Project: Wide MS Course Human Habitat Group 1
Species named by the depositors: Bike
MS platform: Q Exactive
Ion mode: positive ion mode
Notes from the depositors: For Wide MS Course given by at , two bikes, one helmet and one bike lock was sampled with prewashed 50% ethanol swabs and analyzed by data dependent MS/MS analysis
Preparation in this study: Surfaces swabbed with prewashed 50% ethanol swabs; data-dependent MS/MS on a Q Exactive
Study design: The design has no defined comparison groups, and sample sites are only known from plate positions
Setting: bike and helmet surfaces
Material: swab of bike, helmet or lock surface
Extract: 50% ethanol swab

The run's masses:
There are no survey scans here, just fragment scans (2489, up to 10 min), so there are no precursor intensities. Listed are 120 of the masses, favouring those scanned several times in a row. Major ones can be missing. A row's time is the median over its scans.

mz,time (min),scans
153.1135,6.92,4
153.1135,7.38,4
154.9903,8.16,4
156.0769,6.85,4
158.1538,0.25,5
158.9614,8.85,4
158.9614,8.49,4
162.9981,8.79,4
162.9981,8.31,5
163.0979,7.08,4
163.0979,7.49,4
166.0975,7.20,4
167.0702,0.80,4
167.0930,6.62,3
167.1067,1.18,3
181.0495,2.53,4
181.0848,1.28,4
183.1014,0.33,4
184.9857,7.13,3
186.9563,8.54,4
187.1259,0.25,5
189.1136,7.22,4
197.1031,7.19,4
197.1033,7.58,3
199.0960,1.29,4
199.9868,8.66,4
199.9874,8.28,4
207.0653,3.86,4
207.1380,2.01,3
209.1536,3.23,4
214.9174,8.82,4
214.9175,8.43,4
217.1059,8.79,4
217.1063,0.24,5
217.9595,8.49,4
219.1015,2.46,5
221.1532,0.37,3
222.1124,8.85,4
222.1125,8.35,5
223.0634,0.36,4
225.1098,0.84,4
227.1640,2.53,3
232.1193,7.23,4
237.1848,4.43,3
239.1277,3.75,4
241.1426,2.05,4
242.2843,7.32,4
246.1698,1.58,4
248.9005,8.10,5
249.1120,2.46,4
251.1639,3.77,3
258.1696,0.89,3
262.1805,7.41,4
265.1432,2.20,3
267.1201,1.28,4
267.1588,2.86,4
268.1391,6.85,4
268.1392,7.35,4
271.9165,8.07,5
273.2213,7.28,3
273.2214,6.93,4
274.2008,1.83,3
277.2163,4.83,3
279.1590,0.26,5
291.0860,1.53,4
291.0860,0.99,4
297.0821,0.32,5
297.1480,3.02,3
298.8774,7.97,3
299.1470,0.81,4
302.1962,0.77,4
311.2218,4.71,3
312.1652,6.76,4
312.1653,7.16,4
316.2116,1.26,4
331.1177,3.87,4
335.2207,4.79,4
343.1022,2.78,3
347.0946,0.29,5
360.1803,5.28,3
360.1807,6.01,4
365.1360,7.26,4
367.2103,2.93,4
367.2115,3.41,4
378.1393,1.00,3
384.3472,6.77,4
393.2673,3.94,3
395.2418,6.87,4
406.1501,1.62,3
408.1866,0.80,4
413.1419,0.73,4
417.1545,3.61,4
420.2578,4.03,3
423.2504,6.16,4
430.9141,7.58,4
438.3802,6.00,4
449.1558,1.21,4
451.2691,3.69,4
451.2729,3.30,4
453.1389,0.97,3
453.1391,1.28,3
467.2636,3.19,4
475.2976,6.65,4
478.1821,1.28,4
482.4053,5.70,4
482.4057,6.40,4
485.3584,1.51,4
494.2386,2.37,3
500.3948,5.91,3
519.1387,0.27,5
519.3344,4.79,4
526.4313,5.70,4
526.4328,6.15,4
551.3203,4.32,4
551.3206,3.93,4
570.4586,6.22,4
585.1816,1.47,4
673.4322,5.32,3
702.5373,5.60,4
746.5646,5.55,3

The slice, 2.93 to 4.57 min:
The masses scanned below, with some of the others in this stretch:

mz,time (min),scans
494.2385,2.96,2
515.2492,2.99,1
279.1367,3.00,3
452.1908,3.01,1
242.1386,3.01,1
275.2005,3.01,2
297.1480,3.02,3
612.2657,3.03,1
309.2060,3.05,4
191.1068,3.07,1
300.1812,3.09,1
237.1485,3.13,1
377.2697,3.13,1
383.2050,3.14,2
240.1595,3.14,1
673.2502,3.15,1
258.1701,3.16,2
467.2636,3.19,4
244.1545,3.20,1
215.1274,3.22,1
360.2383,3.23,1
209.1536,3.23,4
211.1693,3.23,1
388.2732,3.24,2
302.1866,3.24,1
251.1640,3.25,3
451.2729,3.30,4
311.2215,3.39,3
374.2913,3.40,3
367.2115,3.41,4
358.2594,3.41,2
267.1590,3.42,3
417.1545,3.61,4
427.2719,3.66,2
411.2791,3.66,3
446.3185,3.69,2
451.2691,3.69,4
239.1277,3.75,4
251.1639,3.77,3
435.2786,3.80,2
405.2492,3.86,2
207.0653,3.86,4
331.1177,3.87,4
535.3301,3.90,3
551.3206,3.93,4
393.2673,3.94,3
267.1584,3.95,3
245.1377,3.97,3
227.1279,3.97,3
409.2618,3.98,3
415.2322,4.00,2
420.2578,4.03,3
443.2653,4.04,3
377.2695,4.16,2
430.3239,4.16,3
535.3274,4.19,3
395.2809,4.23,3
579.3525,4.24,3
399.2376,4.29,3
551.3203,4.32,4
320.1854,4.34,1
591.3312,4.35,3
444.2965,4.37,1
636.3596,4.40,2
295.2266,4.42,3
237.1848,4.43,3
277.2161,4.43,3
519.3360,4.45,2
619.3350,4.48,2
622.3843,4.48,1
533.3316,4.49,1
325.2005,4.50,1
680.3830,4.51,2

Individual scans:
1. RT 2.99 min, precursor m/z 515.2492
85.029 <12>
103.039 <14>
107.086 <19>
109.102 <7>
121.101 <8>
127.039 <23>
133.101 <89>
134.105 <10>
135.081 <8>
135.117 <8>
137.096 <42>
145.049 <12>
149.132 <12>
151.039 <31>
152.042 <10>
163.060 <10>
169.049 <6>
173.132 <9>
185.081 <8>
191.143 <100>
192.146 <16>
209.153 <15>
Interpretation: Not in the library, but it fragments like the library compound (CC1=C(C=CC(C)OC2OC(CO)C(O)C(O)C2OC2OCC(O)(CO)C2O)C(C)(C)CC(=O)C1) offset by +12.0000 = +C. Formula C25H38O11, [M+H]+. The link is tentative.
Peak assignments:
  209.153 C13H21O2+
  191.143 C13H19O+
  173.132 C13H17+
  149.132 C11H17+
  145.049 C6H9O4+
  137.096 C9H13O+
  135.117 C10H15+
  109.102 C8H13+
  107.086 C8H11+
  85.029 C4H5O2+

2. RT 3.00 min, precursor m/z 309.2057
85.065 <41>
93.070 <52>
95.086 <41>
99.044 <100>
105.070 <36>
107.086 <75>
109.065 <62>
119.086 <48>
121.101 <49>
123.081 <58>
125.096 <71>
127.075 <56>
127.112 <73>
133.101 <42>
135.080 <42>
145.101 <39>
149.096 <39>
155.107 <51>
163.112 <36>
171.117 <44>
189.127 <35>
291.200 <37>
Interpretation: Ion formula C18H29O4+; adduct and structure open.
Peak assignments:
  189.127 C13H17O+ (C5H12O3 lost)
  163.112 C11H15O+ (C7H14O3 lost)
  155.107 C9H15O2+ (C9H14O2 lost)
  145.101 C11H13+ (C7H16O4 lost)
  127.112 C8H15O+ (C10H14O3 lost)
  127.075 C7H11O2+ (C11H18O2 lost)
  119.086 C9H11+ (C9H18O4 lost)
  109.065 C7H9O+
  107.086 C8H11+
  105.070 C8H9+
  99.044 C5H7O2+
  95.086 C7H11+
  93.070 C7H9+
  85.065 C5H9O+

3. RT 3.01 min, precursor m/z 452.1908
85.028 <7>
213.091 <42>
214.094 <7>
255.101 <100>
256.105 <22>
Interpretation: Formula only (level 4): C22H26O9, [M+NH4]+.
Peak assignments:
  255.101 C16H15O3+ (C6H15NO6 lost)
  213.091 C14H13O2+
  85.028 C4H5O2+

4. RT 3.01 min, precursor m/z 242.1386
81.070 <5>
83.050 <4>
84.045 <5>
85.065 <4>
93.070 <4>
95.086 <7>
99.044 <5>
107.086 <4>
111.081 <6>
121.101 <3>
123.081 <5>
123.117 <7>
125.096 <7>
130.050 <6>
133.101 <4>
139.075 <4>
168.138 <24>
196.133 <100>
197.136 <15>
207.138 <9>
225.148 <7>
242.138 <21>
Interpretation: Likely formula C12H19NO4 ([M+H]+, ion C12H20NO4+).
Peak assignments:
  242.138 C12H20NO4+ (precursor)
  196.133 C11H18NO2+ (CH2O2 lost)
  168.138 C10H18NO+ (C2H2O3 lost)
  130.050 C5H8NO3+ (C7H12O lost)
  123.117 C9H15+ (C3H5NO4 lost)
  111.081 C7H11O+ (C5H9NO3 lost)
  99.044 C5H7O2+ (C7H13NO2 lost)
  95.086 C7H11+ (C5H9NO4 lost)
  84.045 C4H6NO+ (C8H14O3 lost)
  83.050 C5H7O+ (C7H13NO3 lost)
  81.070 C6H9+ (C6H11NO4 lost)
Structure candidates for C12H19NO4 [M+H]+, most likely first:
  CCC(C)(C)C(=O)C(=O)N1CCCC1C(=O)O, p=7%
  CCCCCCC(=O)N1C(=O)CCC1C(=O)O (in silico), p=4%
  something else, p=89%

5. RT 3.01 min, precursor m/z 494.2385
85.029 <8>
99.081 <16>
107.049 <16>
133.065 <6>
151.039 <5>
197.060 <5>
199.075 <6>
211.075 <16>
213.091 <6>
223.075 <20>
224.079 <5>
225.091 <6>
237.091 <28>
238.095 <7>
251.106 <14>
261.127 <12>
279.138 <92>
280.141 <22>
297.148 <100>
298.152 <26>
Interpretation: Likely formula C25H32O9 ([M+NH4]+, ion C25H36NO9+).
Peak assignments:
  297.148 C19H21O3+ (C6H15NO6 lost)
  261.127 C19H17O+
  251.106 C17H15O2+
  237.091 C16H13O2+
  225.091 C15H13O2+
  223.075 C15H11O2+
  213.091 C14H13O2+
  211.075 C14H11O2+
  199.075 C13H11O2+
  197.060 C13H9O2+
  151.039 C8H7O3+
  133.065 C9H9O+
  107.049 C7H7O+
  99.081 C6H11O+
  85.029 C4H5O2+

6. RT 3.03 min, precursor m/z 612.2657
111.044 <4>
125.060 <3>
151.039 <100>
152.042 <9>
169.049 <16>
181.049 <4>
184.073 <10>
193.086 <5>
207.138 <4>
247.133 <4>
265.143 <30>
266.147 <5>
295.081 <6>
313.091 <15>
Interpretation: Likely formula C29H38O13 ([M+NH4]+, ion C29H42NO13+).
Peak assignments:
  313.091 C14H17O8+
  295.081 C14H15O7+
  265.143 C15H21O4+
  247.133 C15H19O3+
  207.138 C13H19O2+
  193.086 C11H13O3+
  181.049 C9H9O4+
  169.049 C8H9O4+
  151.039 C8H7O3+
Structure candidates for C29H38O13 [M+NH4]+, most likely first:
  COc1cc(C(=O)OCC2OC(OC3CC4(C)COC(C)(C3)C4(O)C=CC(C)=CC(=O)O)C(O)C(O)C2O)ccc1O, p=44%
  something else, p=56%

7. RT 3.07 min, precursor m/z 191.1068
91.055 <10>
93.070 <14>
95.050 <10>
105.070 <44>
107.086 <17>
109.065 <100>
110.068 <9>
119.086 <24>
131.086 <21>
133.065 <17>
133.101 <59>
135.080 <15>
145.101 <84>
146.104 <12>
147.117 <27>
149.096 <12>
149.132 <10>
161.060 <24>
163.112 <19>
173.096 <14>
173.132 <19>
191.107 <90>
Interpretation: Ion formula C12H15O2+; adduct and structure open.
Peak assignments:
  191.107 C12H15O2+ (precursor)
  173.096 C12H13O+ (H2O lost)
  163.112 C11H15O+ (CO lost)
  161.060 C10H9O2+ (C2H6 lost)
  147.117 C11H15+ (CO2 lost)
  145.101 C11H13+ (CH2O2 lost)
  133.065 C9H9O+ (C3H6O lost)
  131.086 C10H11+ (C2H4O2 lost)
  119.086 C9H11+ (C3H4O2 lost)
  109.065 C7H9O+ (C5H6O lost)
  107.086 C8H11+ (C4H4O2 lost)
  105.070 C8H9+ (C4H6O2 lost)
  95.050 C6H7O+ (C6H8O lost)
  93.070 C7H9+ (C5H6O2 lost)
  91.055 C7H7+ (C5H8O2 lost)

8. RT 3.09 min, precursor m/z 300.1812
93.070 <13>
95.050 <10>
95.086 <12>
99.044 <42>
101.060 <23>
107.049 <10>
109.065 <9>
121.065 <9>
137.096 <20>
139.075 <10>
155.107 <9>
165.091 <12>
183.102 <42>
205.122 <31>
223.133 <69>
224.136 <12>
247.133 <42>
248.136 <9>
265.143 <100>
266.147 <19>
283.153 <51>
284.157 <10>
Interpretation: Likely formula C15H22O5 ([M+NH4]+, ion C15H26NO5+).
Peak assignments:
  283.153 C15H23O5+ (NH3 lost)
  265.143 C15H21O4+ (H2O + NH3 lost)
  247.133 C15H19O3+ (2 H2O + NH3 lost)
  223.133 C13H19O3+ (C2H7NO2 lost)
  205.122 C13H17O2+
  183.102 C10H15O3+ (C5H11NO2 lost)
  165.091 C10H13O2+ (C5H13NO3 lost)
  155.107 C9H15O2+ (C6H11NO3 lost)
  139.075 C8H11O2+ (C7H15NO3 lost)
  137.096 C9H13O+ (C6H13NO4 lost)
  121.065 C8H9O+ (C7H17NO4 lost)
  109.065 C7H9O+ (C8H17NO4 lost)
  107.049 C7H7O+ (C8H19NO4 lost)
  101.060 C5H9O2+ (C10H17NO3 lost)
  99.044 C5H7O2+
  95.086 C7H11+
  95.050 C6H7O+
  93.070 C7H9+

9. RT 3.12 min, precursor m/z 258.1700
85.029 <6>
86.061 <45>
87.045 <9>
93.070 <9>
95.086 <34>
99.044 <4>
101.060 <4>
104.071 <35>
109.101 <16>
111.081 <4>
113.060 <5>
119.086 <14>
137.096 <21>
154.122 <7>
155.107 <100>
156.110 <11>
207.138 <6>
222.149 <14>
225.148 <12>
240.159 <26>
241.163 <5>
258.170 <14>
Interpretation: Likely formula C13H23NO4 ([M+H]+, ion C13H24NO4+).
Peak assignments:
  258.170 C13H24NO4+ (precursor)
  240.159 C13H22NO3+ (H2O lost)
  222.149 C13H20NO2+ (2 H2O lost)
  155.107 C9H15O2+ (C4H9NO2 lost)
  154.122 C9H16NO+ (C4H8O3 lost)
  137.096 C9H13O+ (C4H11NO3 lost)
  119.086 C9H11+
  113.060 C6H9O2+ (C7H15NO2 lost)
  109.101 C8H13+ (C5H11NO4 lost)
  104.071 C4H10NO2+ (C9H14O2 lost)
  99.044 C5H7O2+ (C8H17NO2 lost)
  95.086 C7H11+ (C6H13NO4 lost)
  93.070 C7H9+ (C6H15NO4 lost)
  87.045 C4H7O2+ (C9H17NO2 lost)
  86.061 C4H8NO+ (C9H16O3 lost)
  85.029 C4H5O2+ (C9H19NO2 lost)

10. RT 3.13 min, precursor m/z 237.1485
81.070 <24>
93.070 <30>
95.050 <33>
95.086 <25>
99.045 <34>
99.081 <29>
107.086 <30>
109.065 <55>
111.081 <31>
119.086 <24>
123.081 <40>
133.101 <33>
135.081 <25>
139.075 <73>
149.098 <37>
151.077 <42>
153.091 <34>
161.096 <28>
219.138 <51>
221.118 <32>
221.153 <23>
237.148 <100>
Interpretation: Ion formula C14H21O3+; adduct and structure open.
Peak assignments:
  237.148 C14H21O3+ (precursor)
  221.118 C13H17O3+ (CH4 lost)
  219.138 C14H19O2+ (H2O lost)
  161.096 C11H13O+ (C3H8O2 lost)
  139.075 C8H11O2+ (C6H10O lost)
  119.086 C9H11+ (C5H10O3 lost)
  111.081 C7H11O+ (C7H10O2 lost)
  109.065 C7H9O+ (C7H12O2 lost)
  107.086 C8H11+ (C6H10O3 lost)
  99.081 C6H11O+ (C8H10O2 lost)
  99.045 C5H7O2+ (C9H14O lost)
  95.086 C7H11+ (C7H10O3 lost)
  95.050 C6H7O+ (C8H14O2 lost)
  93.070 C7H9+ (C7H12O3 lost)
  81.070 C6H9+ (C8H12O3 lost)

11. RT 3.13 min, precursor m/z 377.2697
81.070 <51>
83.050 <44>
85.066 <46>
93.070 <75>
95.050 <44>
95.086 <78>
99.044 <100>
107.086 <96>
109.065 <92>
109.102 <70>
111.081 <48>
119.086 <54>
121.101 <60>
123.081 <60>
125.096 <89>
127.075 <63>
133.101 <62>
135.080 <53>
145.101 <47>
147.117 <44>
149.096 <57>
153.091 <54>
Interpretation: C23H37O4+ fits the precursor's mass; [M+H]+ of C23H36O4. Structure not assigned.
Peak assignments:
  147.117 C11H15+
  145.101 C11H13+
  127.075 C7H11O2+
  119.086 C9H11+
  111.081 C7H11O+
  109.102 C8H13+
  109.065 C7H9O+
  107.086 C8H11+
  99.044 C5H7O2+
  95.086 C7H11+
  95.050 C6H7O+
  93.070 C7H9+
  83.050 C5H7O+
  81.070 C6H9+

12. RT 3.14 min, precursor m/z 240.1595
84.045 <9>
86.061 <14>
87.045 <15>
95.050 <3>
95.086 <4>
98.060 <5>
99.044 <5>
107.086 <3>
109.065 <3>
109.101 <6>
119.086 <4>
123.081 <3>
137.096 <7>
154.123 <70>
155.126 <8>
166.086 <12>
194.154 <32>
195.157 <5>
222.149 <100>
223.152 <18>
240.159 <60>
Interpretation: Appears at about the same time as scan 9, and together they fit one molecule, C13H23NO4, as [M+H]+ there and [M+H-H2O]+ here. That would make the ion C13H22NO3+.
Peak assignments:
  240.159 C13H22NO3+ (precursor)
  222.149 C13H20NO2+ (H2O lost)
  194.154 C12H20NO+ (CH2O2 lost)
  166.086 C9H12NO2+ (C4H10O lost)
  154.123 C9H16NO+ (C4H6O2 lost)
  137.096 C9H13O+ (C4H9NO2 lost)
  109.101 C8H13+ (C5H9NO3 lost)
  99.044 C5H7O2+ (C8H15NO lost)
  98.060 C5H8NO+ (C8H14O2 lost)
  95.086 C7H11+ (C6H11NO3 lost)
  87.045 C4H7O2+ (C9H15NO lost)
  86.061 C4H8NO+ (C9H14O2 lost)
  84.045 C4H6NO+ (C9H16O2 lost)

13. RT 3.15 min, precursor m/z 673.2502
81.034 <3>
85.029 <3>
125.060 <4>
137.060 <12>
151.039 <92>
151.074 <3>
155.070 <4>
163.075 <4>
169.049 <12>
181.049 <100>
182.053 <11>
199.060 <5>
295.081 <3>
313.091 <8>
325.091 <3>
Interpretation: Ion formula C34H41O14+; adduct and structure open.
Peak assignments:
  313.091 C14H17O8+
  199.060 C9H11O5+
  181.049 C9H9O4+
  169.049 C8H9O4+
  163.075 C10H11O2+
  151.039 C8H7O3+
  137.060 C8H9O2+

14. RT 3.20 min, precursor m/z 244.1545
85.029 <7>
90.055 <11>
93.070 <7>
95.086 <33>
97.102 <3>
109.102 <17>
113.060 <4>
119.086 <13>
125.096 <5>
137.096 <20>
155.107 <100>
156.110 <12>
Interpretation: Ion formula C12H22NO4+; adduct and structure open.
Peak assignments:
  155.107 C9H15O2+ (C3H7NO2 lost)
  137.096 C9H13O+ (C3H9NO3 lost)
  119.086 C9H11+
  109.102 C8H13+ (C4H9NO4 lost)
  95.086 C7H11+ (C5H11NO4 lost)
  93.070 C7H9+ (C5H13NO4 lost)
  90.055 C3H8NO2+ (C9H14O2 lost)
  85.029 C4H5O2+ (C8H17NO2 lost)

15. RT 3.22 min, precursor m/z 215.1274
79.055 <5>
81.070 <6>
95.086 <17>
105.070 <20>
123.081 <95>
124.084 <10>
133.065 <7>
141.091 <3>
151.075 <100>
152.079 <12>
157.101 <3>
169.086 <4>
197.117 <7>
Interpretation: Ion formula C11H19O4+; adduct and structure open.
Peak assignments:
  197.117 C11H17O3+ (H2O lost)
  151.075 C9H11O2+
  133.065 C9H9O+
  105.070 C8H9+
  95.086 C7H11+ (C4H8O4 lost)
  81.070 C6H9+ (C5H10O4 lost)
  79.055 C6H7+ (C5H12O4 lost)

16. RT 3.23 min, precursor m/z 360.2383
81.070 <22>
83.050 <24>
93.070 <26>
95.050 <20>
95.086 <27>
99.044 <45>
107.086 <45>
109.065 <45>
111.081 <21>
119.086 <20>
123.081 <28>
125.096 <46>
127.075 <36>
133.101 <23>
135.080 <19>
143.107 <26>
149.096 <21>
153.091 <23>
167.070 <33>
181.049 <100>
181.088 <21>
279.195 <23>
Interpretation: Ion formula C18H34NO6+; adduct and structure open.
Peak assignments:
  279.195 C17H27O3+
  181.088 C13H11N+•
  181.049 C9H9O4+
  167.070 C9H11O3+
  143.107 C8H15O2+
  127.075 C7H11O2+
  119.086 C9H11+
  111.081 C7H11O+
  109.065 C7H9O+
  107.086 C8H11+
  99.044 C5H7O2+
  95.086 C7H11+
  95.050 C6H7O+
  93.070 C7H9+
  83.050 C5H7O+
  81.070 C6H9+

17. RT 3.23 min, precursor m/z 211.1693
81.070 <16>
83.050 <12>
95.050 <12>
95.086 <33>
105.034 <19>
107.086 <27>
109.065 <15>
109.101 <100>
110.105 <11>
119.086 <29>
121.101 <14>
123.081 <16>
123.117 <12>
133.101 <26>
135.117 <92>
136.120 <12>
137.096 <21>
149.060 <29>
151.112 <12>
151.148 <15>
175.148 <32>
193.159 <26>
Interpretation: Ion formula C13H23O2+; adduct and structure open.
Peak assignments:
  193.159 C13H21O+ (H2O lost)
  175.148 C13H19+ (2 H2O lost)
  151.148 C11H19+ (C2H4O2 lost)
  151.112 C10H15O+ (C3H8O lost)
  137.096 C9H13O+ (C4H10O lost)
  135.117 C10H15+ (C3H8O2 lost)
  123.117 C9H15+ (C4H8O2 lost)
  109.101 C8H13+ (C5H10O2 lost)
  109.065 C7H9O+ (C6H14O lost)
  107.086 C8H11+ (C5H12O2 lost)
  95.086 C7H11+ (C6H12O2 lost)
  95.050 C6H7O+ (C7H16O lost)
  83.050 C5H7O+ (C8H16O lost)
  81.070 C6H9+ (C7H14O2 lost)

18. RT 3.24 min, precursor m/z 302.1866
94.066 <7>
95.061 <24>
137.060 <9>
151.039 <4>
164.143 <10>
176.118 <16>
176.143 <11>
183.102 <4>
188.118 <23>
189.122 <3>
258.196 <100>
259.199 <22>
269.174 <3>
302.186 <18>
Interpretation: Ion C17H24N3O2+; neutral C17H23N3O2, RDBE 8; structure open.
Peak assignments:
  302.186 C17H24N3O2+ (precursor)
  258.196 C16H24N3+ (CO2 lost)
  188.118 C11H14N3+ (C6H10O2 lost)
  176.143 C12H18N+ (C5H6N2O2 lost)
  176.118 C10H14N3+ (C7H10O2 lost)
  164.143 C11H18N+ (C6H6N2O2 lost)
  137.060 C8H9O2+ (C9H15N3 lost)
  95.061 C5H7N2+
  94.066 C6H8N+

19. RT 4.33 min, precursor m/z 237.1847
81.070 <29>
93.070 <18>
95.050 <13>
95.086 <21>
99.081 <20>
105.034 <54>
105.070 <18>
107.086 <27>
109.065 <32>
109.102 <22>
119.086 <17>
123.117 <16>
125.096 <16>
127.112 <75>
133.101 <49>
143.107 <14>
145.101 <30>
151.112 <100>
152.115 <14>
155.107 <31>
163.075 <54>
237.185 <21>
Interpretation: Ion formula C15H25O2+; adduct and structure open.
Peak assignments:
  237.185 C15H25O2+ (precursor)
  155.107 C9H15O2+ (C6H10 lost)
  151.112 C10H15O+ (C5H10O lost)
  143.107 C8H15O2+ (C7H10 lost)
  127.112 C8H15O+ (C7H10O lost)
  123.117 C9H15+ (C6H10O2 lost)
  119.086 C9H11+ (C6H14O2 lost)
  109.102 C8H13+ (C7H12O2 lost)
  109.065 C7H9O+ (C8H16O lost)
  107.086 C8H11+ (C7H14O2 lost)
  105.070 C8H9+ (C7H16O2 lost)
  105.034 C7H5O+
  99.081 C6H11O+ (C9H14O lost)
  95.086 C7H11+ (C8H14O2 lost)
  95.050 C6H7O+ (C9H18O lost)
  93.070 C7H9+ (C8H16O2 lost)
  81.070 C6H9+ (C9H16O2 lost)

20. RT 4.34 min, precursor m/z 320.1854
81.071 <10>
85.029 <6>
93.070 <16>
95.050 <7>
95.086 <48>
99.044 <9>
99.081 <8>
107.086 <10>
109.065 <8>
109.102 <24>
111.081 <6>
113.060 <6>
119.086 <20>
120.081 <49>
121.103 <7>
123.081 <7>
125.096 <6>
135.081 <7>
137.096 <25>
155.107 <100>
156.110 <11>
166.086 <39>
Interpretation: Likely formula C18H25NO4 ([M+H]+, ion C18H26NO4+).
Peak assignments:
  166.086 C9H12NO2+ (C9H14O2 lost)
  155.107 C9H15O2+ (C9H11NO2 lost)
  137.096 C9H13O+ (C9H13NO3 lost)
  120.081 C8H10N+
  119.086 C9H11+
  113.060 C6H9O2+
  111.081 C7H11O+
  109.102 C8H13+
  109.065 C7H9O+
  107.086 C8H11+
  99.081 C6H11O+
  99.044 C5H7O2+
  95.086 C7H11+
  95.050 C6H7O+
  93.070 C7H9+
  85.029 C4H5O2+
  81.071 C6H9+

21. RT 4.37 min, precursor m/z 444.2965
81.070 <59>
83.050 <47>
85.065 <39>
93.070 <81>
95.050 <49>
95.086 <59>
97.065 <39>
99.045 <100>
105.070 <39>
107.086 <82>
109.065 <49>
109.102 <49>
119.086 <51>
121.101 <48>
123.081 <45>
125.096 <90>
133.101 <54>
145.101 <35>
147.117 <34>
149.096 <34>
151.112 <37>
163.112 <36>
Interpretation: Likely formula C23H38O7 ([M+NH4]+, ion C23H42NO7+).
Peak assignments:
  163.112 C11H15O+
  151.112 C10H15O+
  147.117 C11H15+
  145.101 C11H13+
  119.086 C9H11+
  109.102 C8H13+
  109.065 C7H9O+
  107.086 C8H11+
  105.070 C8H9+
  99.045 C5H7O2+
  97.065 C6H9O+
  95.086 C7H11+
  95.050 C6H7O+
  93.070 C7H9+
  85.065 C5H9O+
  83.050 C5H7O+
  81.070 C6H9+

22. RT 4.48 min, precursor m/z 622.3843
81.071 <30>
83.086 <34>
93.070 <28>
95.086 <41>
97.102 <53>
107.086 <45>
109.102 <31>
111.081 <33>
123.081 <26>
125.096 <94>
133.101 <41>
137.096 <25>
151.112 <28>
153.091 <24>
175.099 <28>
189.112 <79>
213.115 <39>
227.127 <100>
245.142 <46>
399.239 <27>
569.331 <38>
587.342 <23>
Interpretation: Fragments with one fitting formula: 151.112 C10H15O+, 137.096 C9H13O+, 111.081 C7H11O+, 109.102 C8H13+, 107.086 C8H11+, 97.102 C7H13+, 95.086 C7H11+, 93.070 C7H9+, 83.086 C6H11+, 81.071 C6H9+. Ranked ion formulas (unconfirmed): C34H57NO7P+, score 0.11. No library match.

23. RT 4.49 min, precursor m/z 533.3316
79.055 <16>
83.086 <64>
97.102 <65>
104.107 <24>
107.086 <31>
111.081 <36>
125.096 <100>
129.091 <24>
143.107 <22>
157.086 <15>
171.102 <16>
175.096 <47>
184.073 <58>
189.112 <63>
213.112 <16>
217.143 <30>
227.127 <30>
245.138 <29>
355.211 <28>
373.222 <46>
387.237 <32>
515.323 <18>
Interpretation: Formula only (level 4): C27H48O10, [M+H]+.
Peak assignments:
  515.323 C27H47O9+ (H2O lost)
  387.237 C20H35O7+ (C7H14O3 lost)
  373.222 C19H33O7+ (C8H16O3 lost)
  355.211 C19H31O6+ (C8H18O4 lost)
  245.138 C12H21O5+
  227.127 C12H19O4+
  217.143 C11H21O4+
  213.112 C11H17O4+
  189.112 C9H17O4+
  175.096 C8H15O4+
  171.102 C9H15O3+
  157.086 C8H13O3+
  143.107 C8H15O2+
  129.091 C7H13O2+
  111.081 C7H11O+
  107.086 C8H11+
  97.102 C7H13+
  83.086 C6H11+
  79.055 C6H7+

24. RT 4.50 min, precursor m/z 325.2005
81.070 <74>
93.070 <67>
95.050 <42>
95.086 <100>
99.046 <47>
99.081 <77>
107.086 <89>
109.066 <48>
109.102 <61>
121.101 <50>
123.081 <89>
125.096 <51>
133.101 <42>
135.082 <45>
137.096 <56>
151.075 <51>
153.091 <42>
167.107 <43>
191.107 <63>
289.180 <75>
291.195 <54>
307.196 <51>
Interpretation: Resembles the [M+H-H2O]+ spectrum of FA 18:3;O2 (m/z 293.2111); the precursor differs by +O2. That gives C18H29O5+. The scaffold is a hypothesis.
Peak assignments:
  191.107 C12H15O2+ (C6H14O3 lost)
  167.107 C10H15O2+ (C8H14O3 lost)
  151.075 C9H11O2+ (C9H18O3 lost)
  137.096 C9H13O+ (C9H16O4 lost)
  109.102 C8H13+
  107.086 C8H11+
  95.086 C7H11+
  95.050 C6H7O+
  93.070 C7H9+
  81.070 C6H9+

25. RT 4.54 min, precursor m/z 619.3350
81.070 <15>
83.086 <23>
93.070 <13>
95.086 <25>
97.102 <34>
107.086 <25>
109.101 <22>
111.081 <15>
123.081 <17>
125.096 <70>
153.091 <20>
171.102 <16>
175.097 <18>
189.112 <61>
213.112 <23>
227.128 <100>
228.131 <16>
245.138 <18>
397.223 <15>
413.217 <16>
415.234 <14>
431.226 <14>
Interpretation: Fragments with one fitting formula: 111.081 C7H11O+, 109.101 C8H13+, 107.086 C8H11+, 97.102 C7H13+, 95.086 C7H11+, 93.070 C7H9+, 83.086 C6H11+, 81.070 C6H9+. Ranked ion formulas (unconfirmed): C30H51O13+, score 0.13. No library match.

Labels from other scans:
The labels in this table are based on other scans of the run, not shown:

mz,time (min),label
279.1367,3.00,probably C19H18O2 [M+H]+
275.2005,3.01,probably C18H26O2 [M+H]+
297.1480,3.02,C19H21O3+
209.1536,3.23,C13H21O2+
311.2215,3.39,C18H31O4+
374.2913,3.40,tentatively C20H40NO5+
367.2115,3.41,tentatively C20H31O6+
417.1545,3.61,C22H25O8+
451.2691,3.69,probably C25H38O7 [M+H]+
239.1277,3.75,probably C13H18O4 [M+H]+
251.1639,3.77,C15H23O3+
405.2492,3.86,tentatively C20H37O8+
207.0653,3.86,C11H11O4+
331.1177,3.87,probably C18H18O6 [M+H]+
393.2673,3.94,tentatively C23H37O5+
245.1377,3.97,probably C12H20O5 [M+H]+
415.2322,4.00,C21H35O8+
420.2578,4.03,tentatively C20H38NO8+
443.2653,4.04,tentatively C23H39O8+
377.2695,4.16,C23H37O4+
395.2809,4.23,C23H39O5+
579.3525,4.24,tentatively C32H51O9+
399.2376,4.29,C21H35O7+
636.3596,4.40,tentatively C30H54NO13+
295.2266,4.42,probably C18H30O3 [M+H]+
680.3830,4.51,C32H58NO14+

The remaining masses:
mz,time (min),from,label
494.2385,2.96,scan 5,probably C25H32O9 [M+NH4]+
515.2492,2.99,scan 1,probably C25H38O11 [M+H]+
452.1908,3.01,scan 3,probably C22H26O9 [M+NH4]+
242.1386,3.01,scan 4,probably C12H19NO4 [M+H]+
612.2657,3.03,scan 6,probably C29H38O13 [M+NH4]+
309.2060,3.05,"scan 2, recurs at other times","C18H29O4+ (perhaps background, or a peak's tail)"
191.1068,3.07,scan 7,C12H15O2+
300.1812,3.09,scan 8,probably C15H22O5 [M+NH4]+
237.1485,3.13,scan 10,C14H21O3+
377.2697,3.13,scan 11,probably C23H36O4 [M+H]+
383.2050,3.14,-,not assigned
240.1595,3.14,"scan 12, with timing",probably [M+H-H2O]+ of the molecule that gives 258.1701 (C13H23NO4)
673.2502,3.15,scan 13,C34H41O14+
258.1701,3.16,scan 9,probably C13H23NO4 [M+H]+
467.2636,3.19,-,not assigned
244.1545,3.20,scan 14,C12H22NO4+
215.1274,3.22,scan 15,C11H19O4+
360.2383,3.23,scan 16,C18H34NO6+
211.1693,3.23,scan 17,C13H23O2+
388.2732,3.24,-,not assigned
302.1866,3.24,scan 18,C17H24N3O2+
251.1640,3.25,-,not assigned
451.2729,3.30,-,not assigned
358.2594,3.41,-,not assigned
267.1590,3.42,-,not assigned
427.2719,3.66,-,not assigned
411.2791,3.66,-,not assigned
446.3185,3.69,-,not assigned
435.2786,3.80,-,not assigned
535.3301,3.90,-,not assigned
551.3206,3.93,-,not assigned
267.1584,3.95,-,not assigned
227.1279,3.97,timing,probably [M+H-H2O]+ of the molecule that gives 245.1377 (C12H20O5)
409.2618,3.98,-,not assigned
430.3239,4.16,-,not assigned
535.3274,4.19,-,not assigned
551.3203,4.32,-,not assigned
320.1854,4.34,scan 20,probably C18H25NO4 [M+H]+
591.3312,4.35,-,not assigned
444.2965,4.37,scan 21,probably C23H38O7 [M+NH4]+
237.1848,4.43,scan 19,C15H25O2+
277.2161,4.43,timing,probably [M+H-H2O]+ of the molecule that gives 295.2266 (C18H30O3)
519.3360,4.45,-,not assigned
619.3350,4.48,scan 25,not assigned
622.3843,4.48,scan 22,not assigned
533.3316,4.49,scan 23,probably C27H48O10 [M+H]+
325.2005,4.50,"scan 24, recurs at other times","C18H29O5+ (perhaps background, or a peak's tail)"

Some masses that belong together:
- At 3.16 min, 2 masses probably come from one molecule, C13H23NO4: 258.1701 [M+H]+ and 240.1595 [M+H-H2O]+.
- At 3.97 min, 2 masses probably come from one molecule, C12H20O5: 245.1377 [M+H]+ and 227.1279 [M+H-H2O]+.
- At 4.42 min, 2 masses probably come from one molecule, C18H30O3: 295.2266 [M+H]+ and 277.2161 [M+H-H2O]+.